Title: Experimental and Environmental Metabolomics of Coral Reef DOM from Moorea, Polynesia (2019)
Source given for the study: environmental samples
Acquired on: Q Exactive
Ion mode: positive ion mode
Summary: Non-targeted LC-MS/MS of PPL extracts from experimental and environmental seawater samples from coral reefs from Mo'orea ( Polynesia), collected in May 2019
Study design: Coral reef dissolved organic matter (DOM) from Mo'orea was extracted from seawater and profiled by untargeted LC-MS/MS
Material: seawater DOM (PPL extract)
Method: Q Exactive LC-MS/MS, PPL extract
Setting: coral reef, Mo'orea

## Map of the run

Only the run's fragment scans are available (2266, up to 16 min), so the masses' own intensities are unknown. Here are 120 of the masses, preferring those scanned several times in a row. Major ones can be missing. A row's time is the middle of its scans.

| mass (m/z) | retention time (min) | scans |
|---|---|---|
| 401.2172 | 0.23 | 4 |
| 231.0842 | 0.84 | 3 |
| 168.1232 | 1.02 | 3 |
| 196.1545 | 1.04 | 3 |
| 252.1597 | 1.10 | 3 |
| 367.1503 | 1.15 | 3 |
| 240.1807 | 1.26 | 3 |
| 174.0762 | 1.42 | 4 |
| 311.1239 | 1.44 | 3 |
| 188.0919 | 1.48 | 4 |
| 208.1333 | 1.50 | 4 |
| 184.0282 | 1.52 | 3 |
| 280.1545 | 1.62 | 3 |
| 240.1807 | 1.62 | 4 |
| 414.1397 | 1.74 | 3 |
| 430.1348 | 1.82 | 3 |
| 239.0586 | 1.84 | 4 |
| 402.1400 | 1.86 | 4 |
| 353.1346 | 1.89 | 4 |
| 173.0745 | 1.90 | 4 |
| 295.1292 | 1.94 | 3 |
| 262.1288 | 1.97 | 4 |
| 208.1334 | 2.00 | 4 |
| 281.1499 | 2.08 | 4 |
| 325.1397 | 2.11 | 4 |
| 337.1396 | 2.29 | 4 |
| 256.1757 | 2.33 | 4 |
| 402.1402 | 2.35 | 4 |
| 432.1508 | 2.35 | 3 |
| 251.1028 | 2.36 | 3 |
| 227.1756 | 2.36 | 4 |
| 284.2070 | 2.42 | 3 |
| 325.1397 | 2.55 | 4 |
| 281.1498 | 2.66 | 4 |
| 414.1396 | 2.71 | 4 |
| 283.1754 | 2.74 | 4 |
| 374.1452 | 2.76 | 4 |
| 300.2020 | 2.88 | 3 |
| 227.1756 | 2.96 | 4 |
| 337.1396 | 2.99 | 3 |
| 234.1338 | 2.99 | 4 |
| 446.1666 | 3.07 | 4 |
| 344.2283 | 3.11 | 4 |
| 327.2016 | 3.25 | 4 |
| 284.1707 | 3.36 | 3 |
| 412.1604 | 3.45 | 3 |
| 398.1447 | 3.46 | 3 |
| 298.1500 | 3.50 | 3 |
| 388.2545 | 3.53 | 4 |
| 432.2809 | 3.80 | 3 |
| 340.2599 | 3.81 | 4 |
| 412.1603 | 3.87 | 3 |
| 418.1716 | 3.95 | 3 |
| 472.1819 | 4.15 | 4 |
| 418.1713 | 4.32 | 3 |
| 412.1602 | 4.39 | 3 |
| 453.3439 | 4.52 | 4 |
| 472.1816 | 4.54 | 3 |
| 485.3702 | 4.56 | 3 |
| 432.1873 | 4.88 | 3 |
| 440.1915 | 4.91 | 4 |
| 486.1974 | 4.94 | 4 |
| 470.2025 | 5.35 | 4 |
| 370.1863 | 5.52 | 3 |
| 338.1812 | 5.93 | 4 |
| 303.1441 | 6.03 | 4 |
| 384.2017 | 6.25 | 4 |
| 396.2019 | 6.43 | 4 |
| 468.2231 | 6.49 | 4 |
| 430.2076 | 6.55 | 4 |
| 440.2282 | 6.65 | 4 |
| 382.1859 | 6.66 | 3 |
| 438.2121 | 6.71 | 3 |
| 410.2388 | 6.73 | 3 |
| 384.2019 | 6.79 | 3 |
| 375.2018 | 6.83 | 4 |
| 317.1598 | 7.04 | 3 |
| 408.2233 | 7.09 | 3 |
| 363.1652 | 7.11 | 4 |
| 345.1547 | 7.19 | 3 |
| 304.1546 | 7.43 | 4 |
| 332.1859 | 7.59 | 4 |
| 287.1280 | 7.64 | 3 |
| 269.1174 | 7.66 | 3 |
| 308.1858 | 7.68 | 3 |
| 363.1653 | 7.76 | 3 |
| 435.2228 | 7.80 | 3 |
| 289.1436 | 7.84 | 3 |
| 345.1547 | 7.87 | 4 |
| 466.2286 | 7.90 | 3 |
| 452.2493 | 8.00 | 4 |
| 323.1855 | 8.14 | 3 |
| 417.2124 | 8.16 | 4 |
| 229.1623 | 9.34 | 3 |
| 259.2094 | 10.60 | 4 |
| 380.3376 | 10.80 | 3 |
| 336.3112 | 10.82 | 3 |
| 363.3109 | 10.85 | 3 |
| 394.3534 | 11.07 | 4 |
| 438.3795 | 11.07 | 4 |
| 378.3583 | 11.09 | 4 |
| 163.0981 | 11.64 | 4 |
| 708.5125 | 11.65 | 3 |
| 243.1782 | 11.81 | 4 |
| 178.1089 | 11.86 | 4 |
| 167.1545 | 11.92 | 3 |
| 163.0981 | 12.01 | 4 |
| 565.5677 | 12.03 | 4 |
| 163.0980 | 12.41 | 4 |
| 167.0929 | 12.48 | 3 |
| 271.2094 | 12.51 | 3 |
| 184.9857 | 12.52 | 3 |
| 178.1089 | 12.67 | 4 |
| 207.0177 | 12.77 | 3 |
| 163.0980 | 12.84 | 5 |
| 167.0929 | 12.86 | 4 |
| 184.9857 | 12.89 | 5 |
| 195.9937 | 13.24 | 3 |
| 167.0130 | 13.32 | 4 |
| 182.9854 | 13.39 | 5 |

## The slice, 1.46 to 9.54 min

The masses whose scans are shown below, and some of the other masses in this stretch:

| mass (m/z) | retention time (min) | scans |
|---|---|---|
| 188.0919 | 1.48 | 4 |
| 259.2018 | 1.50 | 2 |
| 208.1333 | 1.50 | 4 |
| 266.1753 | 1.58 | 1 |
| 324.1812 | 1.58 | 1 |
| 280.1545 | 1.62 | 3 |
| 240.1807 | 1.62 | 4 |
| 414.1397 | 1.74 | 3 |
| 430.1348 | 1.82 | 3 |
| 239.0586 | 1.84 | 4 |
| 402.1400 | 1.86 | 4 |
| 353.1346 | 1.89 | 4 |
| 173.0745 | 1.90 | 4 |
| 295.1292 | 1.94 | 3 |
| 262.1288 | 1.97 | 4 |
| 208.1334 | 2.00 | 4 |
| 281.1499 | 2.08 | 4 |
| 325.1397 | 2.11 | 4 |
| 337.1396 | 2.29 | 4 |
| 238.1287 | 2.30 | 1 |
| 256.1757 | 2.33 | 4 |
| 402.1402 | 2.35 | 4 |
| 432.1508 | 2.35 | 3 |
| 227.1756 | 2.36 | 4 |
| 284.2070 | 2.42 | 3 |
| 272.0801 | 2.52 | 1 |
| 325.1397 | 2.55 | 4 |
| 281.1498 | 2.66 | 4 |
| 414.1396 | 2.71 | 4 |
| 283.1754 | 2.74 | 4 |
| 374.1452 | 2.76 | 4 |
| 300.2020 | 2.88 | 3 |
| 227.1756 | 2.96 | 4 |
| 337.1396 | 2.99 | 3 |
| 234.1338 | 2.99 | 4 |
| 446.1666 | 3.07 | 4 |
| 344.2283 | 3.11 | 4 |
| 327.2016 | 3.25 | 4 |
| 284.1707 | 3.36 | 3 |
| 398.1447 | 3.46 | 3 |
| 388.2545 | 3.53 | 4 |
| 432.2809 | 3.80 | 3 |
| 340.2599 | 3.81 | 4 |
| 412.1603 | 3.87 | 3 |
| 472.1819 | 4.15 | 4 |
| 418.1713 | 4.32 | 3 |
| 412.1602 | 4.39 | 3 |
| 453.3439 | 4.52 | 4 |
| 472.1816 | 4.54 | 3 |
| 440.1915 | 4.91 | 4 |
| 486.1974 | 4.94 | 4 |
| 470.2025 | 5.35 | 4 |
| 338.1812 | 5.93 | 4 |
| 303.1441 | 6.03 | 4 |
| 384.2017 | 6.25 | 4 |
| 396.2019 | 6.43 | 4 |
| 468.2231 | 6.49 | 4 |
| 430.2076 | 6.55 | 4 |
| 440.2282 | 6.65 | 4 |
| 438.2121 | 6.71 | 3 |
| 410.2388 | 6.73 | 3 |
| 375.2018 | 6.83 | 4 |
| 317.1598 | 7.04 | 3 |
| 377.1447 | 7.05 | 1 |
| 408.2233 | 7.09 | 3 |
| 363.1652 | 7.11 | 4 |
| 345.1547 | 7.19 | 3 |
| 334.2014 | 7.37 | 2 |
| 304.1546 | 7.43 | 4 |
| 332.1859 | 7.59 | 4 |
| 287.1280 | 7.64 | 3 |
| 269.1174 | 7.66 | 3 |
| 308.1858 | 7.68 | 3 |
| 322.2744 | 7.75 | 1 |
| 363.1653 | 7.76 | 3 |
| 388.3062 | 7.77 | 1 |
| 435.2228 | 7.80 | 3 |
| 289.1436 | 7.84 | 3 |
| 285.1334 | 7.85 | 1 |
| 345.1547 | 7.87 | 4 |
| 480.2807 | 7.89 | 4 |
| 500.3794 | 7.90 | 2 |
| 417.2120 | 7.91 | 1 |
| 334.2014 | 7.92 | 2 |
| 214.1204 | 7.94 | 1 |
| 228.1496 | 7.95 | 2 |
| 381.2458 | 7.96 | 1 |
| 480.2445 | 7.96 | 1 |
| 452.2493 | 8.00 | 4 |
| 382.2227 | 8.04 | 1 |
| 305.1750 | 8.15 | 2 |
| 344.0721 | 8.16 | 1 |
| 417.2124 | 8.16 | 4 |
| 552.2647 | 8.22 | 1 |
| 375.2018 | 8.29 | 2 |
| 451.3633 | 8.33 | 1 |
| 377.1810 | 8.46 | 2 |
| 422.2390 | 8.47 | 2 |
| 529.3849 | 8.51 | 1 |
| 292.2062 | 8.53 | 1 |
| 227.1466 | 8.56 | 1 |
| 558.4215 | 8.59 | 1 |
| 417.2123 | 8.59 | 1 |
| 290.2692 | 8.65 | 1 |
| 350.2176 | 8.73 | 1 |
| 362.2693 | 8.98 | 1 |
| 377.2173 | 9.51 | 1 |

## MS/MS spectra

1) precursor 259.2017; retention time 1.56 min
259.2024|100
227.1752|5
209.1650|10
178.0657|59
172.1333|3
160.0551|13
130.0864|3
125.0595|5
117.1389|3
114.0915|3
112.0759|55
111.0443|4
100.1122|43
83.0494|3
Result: Ion C13H27N2O3+, likely [M+H]+ of C13H26N2O3; structure open. This scan alone may not settle the call. (p = 0.91).
Annotated peaks: m/z 83.0494 C5H7O+ | m/z 100.1122 C6H14N+ | m/z 111.0443 C6H7O2+ | m/z 112.0759 C6H10NO+ | m/z 114.0915 C6H12NO+ | m/z 117.1389 C6H17N2+ | m/z 125.0595 C7H9O2+ | m/z 130.0864 C6H12NO2+ | m/z 172.1333 C9H18NO2+ (loss of C4H9NO) | m/z 209.1650 C12H21N2O+ | m/z 227.1752 C12H23N2O2+ (loss of CH4O) | m/z 259.2024 C13H27N2O3+ (precursor)
Chance of each structure for C13H26N2O3 [M+H]+: methyl 6-(6-aminohexylamino)-6-oxohexanoate, COC(=O)CCCCC(=O)NCCCCCCN, p=0.41 | 7-(6-aminohexylamino)-7-oxoheptanoic acid, NCCCCCCNC(=O)CCCCCC(=O)O, p=0.16 | not listed, p=0.43

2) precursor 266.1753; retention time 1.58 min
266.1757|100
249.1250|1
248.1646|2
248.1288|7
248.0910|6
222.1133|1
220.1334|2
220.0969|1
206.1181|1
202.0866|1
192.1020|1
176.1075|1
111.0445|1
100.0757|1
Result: Tentative composition C15H24NO3+.

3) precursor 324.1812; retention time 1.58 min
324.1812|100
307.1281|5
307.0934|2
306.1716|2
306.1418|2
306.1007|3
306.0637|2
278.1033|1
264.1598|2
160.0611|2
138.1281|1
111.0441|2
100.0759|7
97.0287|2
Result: Ion C17H26NO5+, likely [M+H]+ of C17H25NO5; structure open. (p = 0.79).
Annotated peaks: m/z 97.0287 C5H5O2+ | m/z 100.0759 C5H10NO+ | m/z 111.0441 C6H7O2+ | m/z 138.1281 C9H16N+ | m/z 160.0611 C6H10NO4+ | m/z 264.1598 C15H22NO3+ (loss of C2H4O2) | m/z 324.1812 C17H26NO5+ (precursor)

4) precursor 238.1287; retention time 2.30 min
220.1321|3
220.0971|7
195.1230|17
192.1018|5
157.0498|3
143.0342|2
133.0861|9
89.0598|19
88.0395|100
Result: Likely 2-[2-[2-(2-hydroxyethoxy)ethoxy]ethoxy]ethyl carbamate, NC(=O)OCCOCCOCCOCCO (C9H19NO6, [M+H]+). (p = 0.74).
Annotated peaks: m/z 88.0395 C3H6NO2+ | m/z 89.0598 C4H9O2+ (*CCOCCO) | m/z 133.0861 C6H13O3+ (*CCOCCOCCO) | m/z 195.1230 C8H19O5+ (loss of HNCO)
Chance of each structure for C9H19NO6 [M+H]+: 2-[2-[2-(2-hydroxyethoxy)ethoxy]ethoxy]ethyl carbamate, NC(=O)OCCOCCOCCOCCO, p=0.74 | not listed, p=0.26

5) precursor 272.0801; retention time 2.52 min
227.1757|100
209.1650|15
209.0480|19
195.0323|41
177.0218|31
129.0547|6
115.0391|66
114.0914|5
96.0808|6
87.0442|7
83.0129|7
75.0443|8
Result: Ion C8H18NO7S+, likely [M+NH4]+ of C8H14O7S; structure open. (p = 0.78).
Annotated peaks: m/z 75.0443 C3H7O2+ | m/z 83.0129 C4H3O2+ | m/z 87.0442 C4H7O2+ | m/z 115.0391 C5H7O3+ | m/z 129.0547 C6H9O3+ | m/z 177.0218 C6H9O4S+ | m/z 195.0323 C6H11O5S+ (loss of C2H7NO2) | m/z 209.0480 C7H13O5S+ (loss of CH5NO2)

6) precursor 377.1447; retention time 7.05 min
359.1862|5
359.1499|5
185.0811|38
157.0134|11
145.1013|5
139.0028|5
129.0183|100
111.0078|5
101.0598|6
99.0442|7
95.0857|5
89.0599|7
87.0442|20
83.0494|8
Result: Ion C16H25O10+, likely [M+H]+ of C16H24O10; structure open. (p = 0.86). Likely class: Carboxylic acids and derivatives.
Annotated peaks: m/z 83.0494 C5H7O+ | m/z 87.0442 C4H7O2+ | m/z 89.0599 C4H9O2+ | m/z 95.0857 C7H11+ | m/z 99.0442 C5H7O2+ | m/z 101.0598 C5H9O2+ | m/z 111.0078 C5H3O3+ | m/z 129.0183 C5H5O4+ | m/z 145.1013 C11H13+ | m/z 157.0134 C6H5O5+ | m/z 185.0811 C9H13O4+

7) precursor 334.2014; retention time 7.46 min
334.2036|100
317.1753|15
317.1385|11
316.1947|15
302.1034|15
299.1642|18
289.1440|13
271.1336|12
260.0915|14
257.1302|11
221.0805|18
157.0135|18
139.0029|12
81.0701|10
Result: Ion formula C19H28NO4+; adduct and structure open. (p = 0.96).
Annotated peaks: m/z 81.0701 C6H9+ | m/z 221.0805 C12H13O4+ | m/z 271.1336 C17H19O3+ | m/z 289.1440 C17H21O4+ (loss of C2H7N) | m/z 299.1642 C19H23O3+ (loss of H2O + NH3) | m/z 317.1753 C19H25O4+ (loss of NH3) | m/z 334.2036 C19H28NO4+ (precursor)

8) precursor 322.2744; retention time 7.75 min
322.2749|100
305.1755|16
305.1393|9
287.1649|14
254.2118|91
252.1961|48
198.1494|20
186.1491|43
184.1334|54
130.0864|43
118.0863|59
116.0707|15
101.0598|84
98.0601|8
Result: Ion C20H36NO2+, likely [M+H]+ of C20H35NO2; structure open. (p = 0.88).
Annotated peaks: m/z 98.0601 C5H8NO+ | m/z 101.0598 C5H9O2+ | m/z 116.0707 C5H10NO2+ | m/z 118.0863 C5H12NO2+ | m/z 130.0864 C6H12NO2+ | m/z 184.1334 C10H18NO2+ | m/z 186.1491 C10H20NO2+ | m/z 198.1494 C11H20NO2+ | m/z 252.1961 C15H26NO2+ (loss of C5H10) | m/z 254.2118 C15H28NO2+ (loss of C5H8) | m/z 322.2749 C20H36NO2+ (precursor)

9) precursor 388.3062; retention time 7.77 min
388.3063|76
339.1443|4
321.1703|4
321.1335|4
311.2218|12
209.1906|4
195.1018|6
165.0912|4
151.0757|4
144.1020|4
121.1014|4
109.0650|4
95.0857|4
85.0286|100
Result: [M+H]+ of CAR 14:0;O, C21H41NO5 (rule-based lipid annotation).
Annotated peaks: m/z 85.0286 C4H5O2+ | m/z 151.0757 C9H11O2+ | m/z 165.0912 C10H13O2+ | m/z 195.1018 C11H15O3+ | m/z 209.1906 C14H25O+ | m/z 311.2218 C18H31O4+ | m/z 388.3063 C21H42NO5+ (precursor)

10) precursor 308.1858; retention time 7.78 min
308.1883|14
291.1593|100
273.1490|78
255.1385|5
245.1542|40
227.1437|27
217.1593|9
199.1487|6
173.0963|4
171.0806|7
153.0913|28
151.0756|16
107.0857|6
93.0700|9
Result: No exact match. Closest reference: Ambrosic acid, C=C(C(=O)O)C1CC2(C)C(=O)CCC23OC1CC3C ([M+NH4]+ 282.1700), shifted by +26.0157 (+C2H2). Likely C17H22O4, observed as [M+NH4]+. Treat the relationship as a lead only.
Annotated peaks: m/z 107.0857 C8H11+ | m/z 151.0756 C9H11O2+ | m/z 153.0913 C9H13O2+ | m/z 173.0963 C12H13O+ | m/z 199.1487 C15H19+ | m/z 217.1593 C15H21O+ (loss of C2H5NO3) | m/z 227.1437 C16H19O+ | m/z 245.1542 C16H21O2+ (loss of CH5NO2) | m/z 255.1385 C17H19O2+ (loss of 2 H2O + NH3) | m/z 273.1490 C17H21O3+ (loss of H2O + NH3) | m/z 291.1593 C17H23O4+ (loss of NH3) | m/z 308.1883 C17H26NO4+ (precursor)

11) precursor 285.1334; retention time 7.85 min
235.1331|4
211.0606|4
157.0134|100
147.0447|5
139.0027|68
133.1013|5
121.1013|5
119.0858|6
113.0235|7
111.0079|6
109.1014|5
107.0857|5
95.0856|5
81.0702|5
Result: Ion formula C14H21O6+; adduct and structure open. (p = 0.99).
Annotated peaks: m/z 81.0702 C6H9+ | m/z 95.0856 C7H11+ | m/z 107.0857 C8H11+ | m/z 109.1014 C8H13+ | m/z 111.0079 C5H3O3+ | m/z 113.0235 C5H5O3+ | m/z 119.0858 C9H11+ | m/z 121.1013 C9H13+ | m/z 133.1013 C10H13+ | m/z 147.0447 C9H7O2+ | m/z 157.0134 C6H5O5+ | m/z 211.0606 C10H11O5+ (loss of C4H10O)

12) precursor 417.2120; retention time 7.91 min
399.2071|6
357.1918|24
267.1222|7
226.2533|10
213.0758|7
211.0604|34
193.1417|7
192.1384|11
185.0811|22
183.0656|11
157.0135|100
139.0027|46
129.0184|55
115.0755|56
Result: Ion formula C20H33O9+; adduct and structure open. (p = 0.96).
Annotated peaks: m/z 115.0755 C6H11O2+ | m/z 129.0184 C5H5O4+ | m/z 157.0135 C6H5O5+ | m/z 183.0656 C9H11O4+ | m/z 185.0811 C9H13O4+ | m/z 211.0604 C10H11O5+ | m/z 213.0758 C10H13O5+ | m/z 267.1222 C14H19O5+ | m/z 357.1918 C18H29O7+ (loss of C2H4O2)

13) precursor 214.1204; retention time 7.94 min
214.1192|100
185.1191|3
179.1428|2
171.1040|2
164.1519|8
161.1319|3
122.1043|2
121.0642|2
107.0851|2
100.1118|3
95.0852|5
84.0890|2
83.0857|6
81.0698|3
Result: Tentative composition C12H17NNaO+. This scan alone may not settle the call.

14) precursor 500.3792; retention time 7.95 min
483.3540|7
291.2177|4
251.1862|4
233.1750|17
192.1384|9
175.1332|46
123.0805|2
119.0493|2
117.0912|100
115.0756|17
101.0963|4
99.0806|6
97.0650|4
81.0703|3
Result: Likely PPG (8), CC(O)COC(C)COC(C)COC(C)COC(C)COC(C)COC(C)COC(C)CO (C24H50O9, [M+NH4]+). (p = 0.75).
Annotated peaks: m/z 97.0650 C6H9O+ | m/z 99.0806 C6H11O+ | m/z 115.0756 C6H11O2+ | m/z 117.0912 C6H13O2+ | m/z 175.1332 C9H19O3+ | m/z 192.1384 C12H18NO+ | m/z 233.1750 C12H25O4+ | m/z 483.3540 C24H51O9+ (loss of NH3)
Chance of each structure for C24H50O9 [M+NH4]+: PPG (8), CC(O)COC(C)COC(C)COC(C)COC(C)COC(C)COC(C)COC(C)CO, p=0.75 | OCCCOCCCOCCCOCCCOCCCOCCCOCCCOCCCO, p=0.05 | CC(O)COC(C)COC(C)COC(C)COCC(C)OCC(C)OCC(C)OCC(C)O, p=0.04 | not listed, p=0.16

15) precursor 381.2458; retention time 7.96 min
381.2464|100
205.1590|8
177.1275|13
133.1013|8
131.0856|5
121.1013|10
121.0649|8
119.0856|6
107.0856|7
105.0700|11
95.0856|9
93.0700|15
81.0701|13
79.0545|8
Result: Low-mass fragments fit 133.1013 C10H13+, 131.0856 C10H11+, 121.1013 C9H13+, 121.0649 C8H9O+, 119.0856 C9H11+, 107.0856 C8H11+, 105.0700 C8H9+, 95.0856 C7H11+, 93.0700 C7H9+, 81.0701 C6H9+, 79.0545 C6H7+. Tentative formulas, best first: C22H37O3S+, score 0.39.

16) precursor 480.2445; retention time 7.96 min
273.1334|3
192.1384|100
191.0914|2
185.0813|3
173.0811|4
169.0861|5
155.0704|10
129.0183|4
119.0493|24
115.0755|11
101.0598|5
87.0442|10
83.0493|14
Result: Ion formula C21H38NO11+; adduct and structure open. This scan alone may not settle the call. (p = 0.98).
Annotated peaks: m/z 83.0493 C5H7O+ | m/z 87.0442 C4H7O2+ | m/z 101.0598 C5H9O2+ | m/z 115.0755 C6H11O2+ | m/z 119.0493 C8H7O+ | m/z 129.0183 C5H5O4+ | m/z 155.0704 C8H11O3+ | m/z 169.0861 C9H13O3+ | m/z 173.0811 C8H13O4+ | m/z 192.1384 C12H18NO+

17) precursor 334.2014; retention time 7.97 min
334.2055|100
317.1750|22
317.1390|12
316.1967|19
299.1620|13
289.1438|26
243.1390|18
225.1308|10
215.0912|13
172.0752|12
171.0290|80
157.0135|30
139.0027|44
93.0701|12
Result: Precursor loses NH3 to 317.1750, C2H7N to 289.1438, C3H9NO2 to 243.1390. Low-mass fragments fit 93.0701 C7H9+.

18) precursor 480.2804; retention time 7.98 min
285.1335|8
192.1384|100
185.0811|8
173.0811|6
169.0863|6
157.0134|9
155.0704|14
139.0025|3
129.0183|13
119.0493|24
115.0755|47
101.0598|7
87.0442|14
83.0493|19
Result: Tentative composition C22H42NO10+. This scan alone may not settle the call. (p = 0.82).
Annotated peaks: m/z 83.0493 C5H7O+ | m/z 87.0442 C4H7O2+ | m/z 101.0598 C5H9O2+ | m/z 115.0755 C6H11O2+ | m/z 119.0493 C8H7O+ | m/z 129.0183 C5H5O4+ | m/z 155.0704 C8H11O3+ | m/z 157.0134 C6H5O5+ | m/z 169.0863 C9H13O3+ | m/z 173.0811 C8H13O4+ | m/z 185.0811 C9H13O4+ | m/z 192.1384 C12H18NO+

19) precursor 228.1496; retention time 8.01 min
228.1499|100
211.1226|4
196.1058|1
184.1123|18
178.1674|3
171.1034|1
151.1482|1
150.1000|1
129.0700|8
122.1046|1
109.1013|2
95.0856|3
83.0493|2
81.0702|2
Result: Tentative composition C14H18N3+. (p = 0.85).
Annotated peaks: m/z 81.0702 C6H9+ | m/z 95.0856 C7H11+ | m/z 109.1013 C8H13+ | m/z 129.0700 C10H9+ (loss of C4H9N3) | m/z 184.1123 C13H14N+ (loss of CH4N2) | m/z 211.1226 C14H15N2+ (loss of NH3) | m/z 228.1499 C14H18N3+ (precursor)

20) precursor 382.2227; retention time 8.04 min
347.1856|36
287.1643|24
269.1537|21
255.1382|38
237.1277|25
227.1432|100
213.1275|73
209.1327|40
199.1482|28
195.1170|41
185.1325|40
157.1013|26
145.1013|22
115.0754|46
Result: Ion C20H32NO6+, likely [M+NH4]+ of C20H28O6; structure open. (p = 0.98).
Annotated peaks: m/z 115.0754 C6H11O2+ | m/z 145.1013 C11H13+ | m/z 157.1013 C12H13+ | m/z 185.1325 C14H17+ | m/z 195.1170 C15H15+ | m/z 199.1482 C15H19+ | m/z 209.1327 C16H17+ | m/z 237.1277 C17H17O+ | m/z 255.1382 C17H19O2+ | m/z 269.1537 C18H21O2+ | m/z 287.1643 C18H23O3+ | m/z 347.1856 C20H27O5+ (loss of H2O + NH3)

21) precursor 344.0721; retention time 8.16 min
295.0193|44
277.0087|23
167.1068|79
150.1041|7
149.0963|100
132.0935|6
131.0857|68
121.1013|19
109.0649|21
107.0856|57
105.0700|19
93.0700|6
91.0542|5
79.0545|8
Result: Low-mass fragments fit 131.0857 C10H11+, 121.1013 C9H13+, 109.0649 C7H9O+, 107.0856 C8H11+, 105.0700 C8H9+, 93.0700 C7H9+, 91.0542 C7H7+, 79.0545 C6H7+. Tentative formulas, best first: C15H19ClNO4S+, score 0.15.

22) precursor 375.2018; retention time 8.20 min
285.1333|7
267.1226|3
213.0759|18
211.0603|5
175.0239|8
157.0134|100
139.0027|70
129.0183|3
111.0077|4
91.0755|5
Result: Ion C18H31O8+, likely [M+H]+ of C18H30O8; structure open. (p = 0.89).
Annotated peaks: m/z 91.0755 C4H11O2+ | m/z 111.0077 C5H3O3+ | m/z 157.0134 C6H5O5+ | m/z 175.0239 C6H7O6+ | m/z 213.0759 C10H13O5+ | m/z 285.1333 C14H21O6+ (loss of C4H10O2)

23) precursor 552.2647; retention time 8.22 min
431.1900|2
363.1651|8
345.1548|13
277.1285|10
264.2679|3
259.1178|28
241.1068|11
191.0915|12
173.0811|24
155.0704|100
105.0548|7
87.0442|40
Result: Likely CC(O)CC(=O)OC(C)CC(=O)OC(C)CC(=O)OC(C)CC(=O)OC(C)CC(=O)OC(C)CC(=O)O (C24H38O13, [M+NH4]+). (p = 0.76).
Annotated peaks: m/z 87.0442 C4H7O2+ | m/z 105.0548 C4H9O3+ | m/z 155.0704 C8H11O3+ | m/z 173.0811 C8H13O4+ | m/z 191.0915 C8H15O5+ | m/z 241.1068 C12H17O5+ | m/z 259.1178 C12H19O6+ | m/z 277.1285 C12H21O7+ | m/z 345.1548 C16H25O8+ | m/z 363.1651 C16H27O9+
Chance of each structure for C24H38O13 [M+NH4]+: CC(O)CC(=O)OC(C)CC(=O)OC(C)CC(=O)OC(C)CC(=O)OC(C)CC(=O)OC(C)CC(=O)O, p=0.76 | not listed, p=0.24

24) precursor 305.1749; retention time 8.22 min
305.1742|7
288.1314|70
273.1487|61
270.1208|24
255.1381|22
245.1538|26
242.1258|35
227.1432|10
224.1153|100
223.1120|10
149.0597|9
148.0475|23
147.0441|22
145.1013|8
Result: Ion formula C18H25O4+; adduct and structure open. This scan alone may not settle the call. Much of the strong signal is not assigned to this ion.

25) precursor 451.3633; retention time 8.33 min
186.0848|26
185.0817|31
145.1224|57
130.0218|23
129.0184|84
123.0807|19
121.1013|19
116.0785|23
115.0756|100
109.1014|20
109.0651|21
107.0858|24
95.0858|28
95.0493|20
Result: Tentative composition C24H51O7+. This scan alone may not settle the call. (p = 0.79).
Annotated peaks: m/z 95.0493 C6H7O+ | m/z 95.0858 C7H11+ | m/z 107.0858 C8H11+ | m/z 109.0651 C7H9O+ | m/z 109.1014 C8H13+ | m/z 115.0756 C6H11O2+ | m/z 121.1013 C9H13+ | m/z 123.0807 C8H11O+ | m/z 129.0184 C5H5O4+ | m/z 145.1224 C8H17O2+ | m/z 185.0817 C9H13O4+

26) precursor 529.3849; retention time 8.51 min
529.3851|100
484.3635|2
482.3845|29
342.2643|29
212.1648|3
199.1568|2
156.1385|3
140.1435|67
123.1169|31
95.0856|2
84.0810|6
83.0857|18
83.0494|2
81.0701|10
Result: Tentative composition C28H53N2O7+. (p = 0.58).
Annotated peaks: m/z 81.0701 C6H9+ | m/z 83.0857 C6H11+ | m/z 84.0810 C5H10N+ | m/z 123.1169 C9H15+ | m/z 140.1435 C9H18N+ | m/z 156.1385 C9H18NO+ | m/z 342.2643 C19H36NO4+ | m/z 529.3851 C28H53N2O7+ (precursor)

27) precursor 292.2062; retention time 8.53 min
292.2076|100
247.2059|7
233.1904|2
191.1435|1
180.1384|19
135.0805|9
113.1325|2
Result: Low-mass fragments fit 113.1325 C8H17+.

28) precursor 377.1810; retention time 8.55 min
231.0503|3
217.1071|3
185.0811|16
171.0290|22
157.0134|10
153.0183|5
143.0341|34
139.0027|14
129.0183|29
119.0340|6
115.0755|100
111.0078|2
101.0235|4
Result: [M+H]+ of C17H28O9; a weak lead is CCCCOC(=O)CC(O)(CC(=O)OCCCC)C(=O)OCC(=O)OC or something close to it. (p = 0.52).
Annotated peaks: m/z 101.0235 C4H5O3+ | m/z 115.0755 C6H11O2+ | m/z 119.0340 C4H7O4+ | m/z 129.0183 C5H5O4+ | m/z 143.0341 C6H7O4+ | m/z 153.0183 C7H5O4+ | m/z 157.0134 C6H5O5+ | m/z 171.0290 C7H7O5+ | m/z 185.0811 C9H13O4+

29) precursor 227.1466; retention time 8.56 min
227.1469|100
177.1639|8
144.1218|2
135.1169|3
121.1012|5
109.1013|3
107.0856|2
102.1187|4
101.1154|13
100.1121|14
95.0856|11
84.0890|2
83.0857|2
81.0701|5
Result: Ion C13H23OS+, likely [M+H]+ of C13H22OS; structure open. This scan alone may not settle the call. (p = 0.82).
Annotated peaks: m/z 81.0701 C6H9+ | m/z 83.0857 C6H11+ | m/z 95.0856 C7H11+ | m/z 107.0856 C8H11+ | m/z 109.1013 C8H13+ | m/z 121.1012 C9H13+ | m/z 135.1169 C10H15+ (loss of C3H8OS) | m/z 177.1639 C13H21+ (loss of H2OS) | m/z 227.1469 C13H23OS+ (precursor)

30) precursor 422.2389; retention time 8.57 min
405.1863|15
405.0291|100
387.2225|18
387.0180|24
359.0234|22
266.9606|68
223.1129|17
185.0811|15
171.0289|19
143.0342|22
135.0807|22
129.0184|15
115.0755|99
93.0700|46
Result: Ion formula C19H36NO9+; adduct and structure open. This scan alone may not settle the call.

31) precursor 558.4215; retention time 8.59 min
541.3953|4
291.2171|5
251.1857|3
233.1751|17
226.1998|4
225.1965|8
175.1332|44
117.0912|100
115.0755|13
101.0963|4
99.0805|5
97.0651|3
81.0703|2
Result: [M+NH4]+ of C27H56O10; best candidate, uncertain: PPG (9), CC(O)COC(C)COC(C)COC(C)COC(C)COC(C)COC(C)COC(C)COC(C)CO. (p = 0.67). Likely class: Organooxygen compounds.
Annotated peaks: m/z 99.0805 C6H11O+ | m/z 101.0963 C6H13O+ | m/z 115.0755 C6H11O2+ | m/z 117.0912 C6H13O2+ | m/z 175.1332 C9H19O3+ | m/z 233.1751 C12H25O4+ | m/z 291.2171 C15H31O5+
Chance of each structure for C27H56O10 [M+NH4]+: PPG (9), CC(O)COC(C)COC(C)COC(C)COC(C)COC(C)COC(C)COC(C)COC(C)CO, p=0.67 | not listed, p=0.33

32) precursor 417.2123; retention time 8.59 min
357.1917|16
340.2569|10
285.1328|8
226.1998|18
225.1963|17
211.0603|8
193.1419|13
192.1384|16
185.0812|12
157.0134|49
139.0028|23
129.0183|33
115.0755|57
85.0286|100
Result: Ion formula C20H33O9+; adduct and structure open. (p = 0.93).
Annotated peaks: m/z 85.0286 C4H5O2+ | m/z 115.0755 C6H11O2+ | m/z 129.0183 C5H5O4+ | m/z 157.0134 C6H5O5+ | m/z 185.0812 C9H13O4+ | m/z 211.0603 C10H11O5+ | m/z 285.1328 C14H21O6+ | m/z 357.1917 C18H29O7+ (loss of C2H4O2)

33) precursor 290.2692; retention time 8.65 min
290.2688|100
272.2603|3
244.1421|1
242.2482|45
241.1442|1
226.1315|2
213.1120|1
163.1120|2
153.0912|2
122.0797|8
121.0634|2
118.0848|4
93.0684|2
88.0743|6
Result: Ion formula C16H36NO3+; adduct and structure open. This scan alone may not settle the call. (p = 0.95).
Annotated peaks: m/z 242.2482 C15H32NO+ (loss of CH4O2) | m/z 290.2688 C16H36NO3+ (precursor)
Chance of each structure for C16H36NO3 [M]+: dodecyl-hydroxy-bis(2-hydroxyethyl)azanium, CCCCCCCCCCCC[N+](O)(CCO)CCO, p=0.48 | CCCCCCCCCCCC[N+](CO)(CO)CCO (in silico), p=0.03 | not listed, p=0.49

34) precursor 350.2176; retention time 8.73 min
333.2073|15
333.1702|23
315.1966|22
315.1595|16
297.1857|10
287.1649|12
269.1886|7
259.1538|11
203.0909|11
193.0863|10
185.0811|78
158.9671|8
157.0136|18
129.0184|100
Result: Ion C16H32NO7+, likely [M+NH4]+ of C16H28O7; structure open. (p = 0.98).
Annotated peaks: m/z 129.0184 C5H5O4+ | m/z 157.0136 C6H5O5+ | m/z 185.0811 C9H13O4+ | m/z 203.0909 C9H15O5+ | m/z 259.1538 C13H23O5+ (loss of C3H9NO2)

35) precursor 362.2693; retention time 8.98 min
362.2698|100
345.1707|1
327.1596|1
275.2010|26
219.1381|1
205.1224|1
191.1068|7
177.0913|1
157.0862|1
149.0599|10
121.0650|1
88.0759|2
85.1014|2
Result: Ion formula C22H36NO3+; adduct and structure open. (p = 0.99).
Annotated peaks: m/z 85.1014 C6H13+ | m/z 88.0759 C4H10NO+ | m/z 149.0599 C9H9O2+ | m/z 191.1068 C12H15O2+ | m/z 275.2010 C18H27O2+ (loss of C4H9NO) | m/z 362.2698 C22H36NO3+ (precursor)

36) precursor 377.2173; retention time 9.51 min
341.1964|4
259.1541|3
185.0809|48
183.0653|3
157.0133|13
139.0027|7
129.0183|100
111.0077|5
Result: Ion C18H33O8+, likely [M+H]+ of C18H32O8; structure open. (p = 1.00).
Annotated peaks: m/z 111.0077 C5H3O3+ | m/z 129.0183 C5H5O4+ | m/z 157.0133 C6H5O5+ | m/z 185.0809 C9H13O4+ | m/z 341.1964 C18H29O6+ (loss of 2 H2O)

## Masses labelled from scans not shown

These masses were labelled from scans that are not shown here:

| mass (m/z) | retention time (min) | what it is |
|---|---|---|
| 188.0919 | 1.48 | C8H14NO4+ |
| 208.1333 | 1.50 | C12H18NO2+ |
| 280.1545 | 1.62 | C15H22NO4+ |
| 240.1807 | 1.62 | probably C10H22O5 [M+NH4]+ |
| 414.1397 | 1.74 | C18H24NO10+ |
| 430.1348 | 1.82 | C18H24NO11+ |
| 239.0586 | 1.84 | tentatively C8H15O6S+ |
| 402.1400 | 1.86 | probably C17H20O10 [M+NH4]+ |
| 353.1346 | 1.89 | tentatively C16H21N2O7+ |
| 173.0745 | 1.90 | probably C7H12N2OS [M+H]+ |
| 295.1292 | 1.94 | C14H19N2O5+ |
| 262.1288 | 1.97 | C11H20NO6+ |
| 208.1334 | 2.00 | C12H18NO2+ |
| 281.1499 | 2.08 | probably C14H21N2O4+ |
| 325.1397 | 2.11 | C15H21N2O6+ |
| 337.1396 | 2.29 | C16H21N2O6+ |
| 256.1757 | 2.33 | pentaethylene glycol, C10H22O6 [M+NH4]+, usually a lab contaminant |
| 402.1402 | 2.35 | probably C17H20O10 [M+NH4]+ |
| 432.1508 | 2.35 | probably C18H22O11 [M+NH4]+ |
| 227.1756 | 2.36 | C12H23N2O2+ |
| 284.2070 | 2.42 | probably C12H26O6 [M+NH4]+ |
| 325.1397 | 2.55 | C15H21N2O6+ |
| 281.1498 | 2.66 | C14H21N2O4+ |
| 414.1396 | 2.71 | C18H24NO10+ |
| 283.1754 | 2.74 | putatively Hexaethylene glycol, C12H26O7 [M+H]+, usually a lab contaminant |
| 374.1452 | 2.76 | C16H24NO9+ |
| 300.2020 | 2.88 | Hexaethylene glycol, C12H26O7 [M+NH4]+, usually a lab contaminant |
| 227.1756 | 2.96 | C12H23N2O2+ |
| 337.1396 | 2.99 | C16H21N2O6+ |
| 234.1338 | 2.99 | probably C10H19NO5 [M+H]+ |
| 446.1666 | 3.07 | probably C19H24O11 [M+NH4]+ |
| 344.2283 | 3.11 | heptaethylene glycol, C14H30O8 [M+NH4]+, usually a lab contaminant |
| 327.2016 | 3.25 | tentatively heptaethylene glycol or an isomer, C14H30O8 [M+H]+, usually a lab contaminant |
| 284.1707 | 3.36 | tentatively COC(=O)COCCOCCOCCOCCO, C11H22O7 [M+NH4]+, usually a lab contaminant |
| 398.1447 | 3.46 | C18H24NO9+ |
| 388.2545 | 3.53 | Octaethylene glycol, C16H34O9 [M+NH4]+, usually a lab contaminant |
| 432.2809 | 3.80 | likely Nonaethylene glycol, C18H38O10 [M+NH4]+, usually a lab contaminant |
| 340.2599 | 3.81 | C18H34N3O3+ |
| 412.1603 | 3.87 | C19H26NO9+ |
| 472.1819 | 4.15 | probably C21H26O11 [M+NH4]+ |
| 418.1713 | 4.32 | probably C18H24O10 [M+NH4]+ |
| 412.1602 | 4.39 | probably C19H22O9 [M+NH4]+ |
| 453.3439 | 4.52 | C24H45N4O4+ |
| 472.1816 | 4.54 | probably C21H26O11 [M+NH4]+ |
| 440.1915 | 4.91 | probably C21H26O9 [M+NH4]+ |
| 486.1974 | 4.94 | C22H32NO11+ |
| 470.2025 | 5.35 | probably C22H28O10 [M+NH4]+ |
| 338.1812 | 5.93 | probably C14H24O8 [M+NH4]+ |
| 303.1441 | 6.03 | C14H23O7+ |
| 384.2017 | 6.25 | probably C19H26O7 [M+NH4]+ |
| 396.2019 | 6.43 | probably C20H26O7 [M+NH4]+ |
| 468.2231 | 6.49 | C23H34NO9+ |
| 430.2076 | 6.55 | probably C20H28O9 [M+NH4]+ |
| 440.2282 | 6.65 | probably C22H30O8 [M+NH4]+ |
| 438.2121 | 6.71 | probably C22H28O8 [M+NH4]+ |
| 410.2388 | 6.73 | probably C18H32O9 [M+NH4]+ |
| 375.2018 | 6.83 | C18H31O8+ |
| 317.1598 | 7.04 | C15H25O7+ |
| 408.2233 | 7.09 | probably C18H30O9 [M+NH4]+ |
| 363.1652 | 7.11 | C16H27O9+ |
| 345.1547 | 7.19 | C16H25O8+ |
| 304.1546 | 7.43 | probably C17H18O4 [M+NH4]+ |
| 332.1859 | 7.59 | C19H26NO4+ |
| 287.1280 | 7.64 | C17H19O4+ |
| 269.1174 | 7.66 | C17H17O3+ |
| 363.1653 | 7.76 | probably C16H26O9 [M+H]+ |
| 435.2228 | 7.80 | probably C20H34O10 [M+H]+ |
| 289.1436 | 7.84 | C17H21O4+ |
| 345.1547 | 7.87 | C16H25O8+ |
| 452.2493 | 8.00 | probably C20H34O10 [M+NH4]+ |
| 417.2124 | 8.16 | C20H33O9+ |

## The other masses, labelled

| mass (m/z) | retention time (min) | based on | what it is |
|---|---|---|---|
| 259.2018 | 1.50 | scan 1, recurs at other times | probably C13H26N2O3 [M+H]+ (perhaps background, or a peak's tail) |
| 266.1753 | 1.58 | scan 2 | tentatively C15H24NO3+ |
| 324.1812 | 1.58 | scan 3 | probably C17H25NO5 [M+H]+ |
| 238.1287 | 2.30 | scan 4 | likely 2-[2-[2-(2-hydroxyethoxy)ethoxy]ethoxy]ethyl carbamate, C9H19NO6 [M+H]+, usually a lab contaminant |
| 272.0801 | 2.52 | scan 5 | probably C8H14O7S [M+NH4]+ |
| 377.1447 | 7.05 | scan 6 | probably C16H24O10 [M+H]+ |
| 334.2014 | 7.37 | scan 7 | C19H28NO4+ |
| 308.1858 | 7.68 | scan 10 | probably C17H22O4 [M+NH4]+ |
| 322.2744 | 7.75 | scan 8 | probably C20H35NO2 [M+H]+ |
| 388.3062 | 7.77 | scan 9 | CAR 14:0;O, C21H41NO5 [M+H]+ |
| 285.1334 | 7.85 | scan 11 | C14H21O6+ |
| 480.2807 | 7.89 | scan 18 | tentatively C22H42NO10+ |
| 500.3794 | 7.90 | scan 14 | likely PPG (8), C24H50O9 [M+NH4]+, usually a lab contaminant |
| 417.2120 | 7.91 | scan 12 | C20H33O9+ |
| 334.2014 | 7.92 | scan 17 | not assigned |
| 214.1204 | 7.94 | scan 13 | tentatively C12H17NNaO+ |
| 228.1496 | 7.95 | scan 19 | tentatively C14H18N3+ |
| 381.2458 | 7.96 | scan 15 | not assigned |
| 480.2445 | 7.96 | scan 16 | probably C21H38NO11+ |
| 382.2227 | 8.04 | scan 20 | probably C20H28O6 [M+NH4]+ |
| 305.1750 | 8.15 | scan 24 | probably C18H25O4+ (the spectrum may be mixed) |
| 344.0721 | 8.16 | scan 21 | not assigned |
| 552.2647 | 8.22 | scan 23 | likely CC(O)CC(=O)OC(C)CC(=O)OC(C)CC(=O)OC(C)CC(=O)OC(C)CC(=O)OC(C)CC(=O)O, C24H38O13 [M+NH4]+, usually a lab contaminant |
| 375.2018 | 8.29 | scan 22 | probably C18H30O8 [M+H]+ |
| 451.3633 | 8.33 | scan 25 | tentatively C24H51O7+ |
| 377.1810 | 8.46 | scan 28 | tentatively CCCCOC(=O)CC(O)(CC(=O)OCCCC)C(=O)OCC(=O)OC or an isomer, C17H28O9 [M+H]+ |
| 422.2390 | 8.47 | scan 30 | probably C19H36NO9+ |
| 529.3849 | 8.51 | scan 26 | tentatively C28H53N2O7+ |
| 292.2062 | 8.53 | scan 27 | not assigned |
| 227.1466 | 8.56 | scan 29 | probably C13H22OS [M+H]+ |
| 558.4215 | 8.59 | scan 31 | tentatively PPG (9), C27H56O10 [M+NH4]+, usually a lab contaminant |
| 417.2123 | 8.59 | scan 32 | C20H33O9+ |
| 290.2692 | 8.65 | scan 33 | probably C16H36NO3+ |
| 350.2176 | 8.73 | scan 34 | probably C16H28O7 [M+NH4]+ |
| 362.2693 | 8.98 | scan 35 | C22H36NO3+ |
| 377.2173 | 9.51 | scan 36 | probably C18H32O8 [M+H]+ |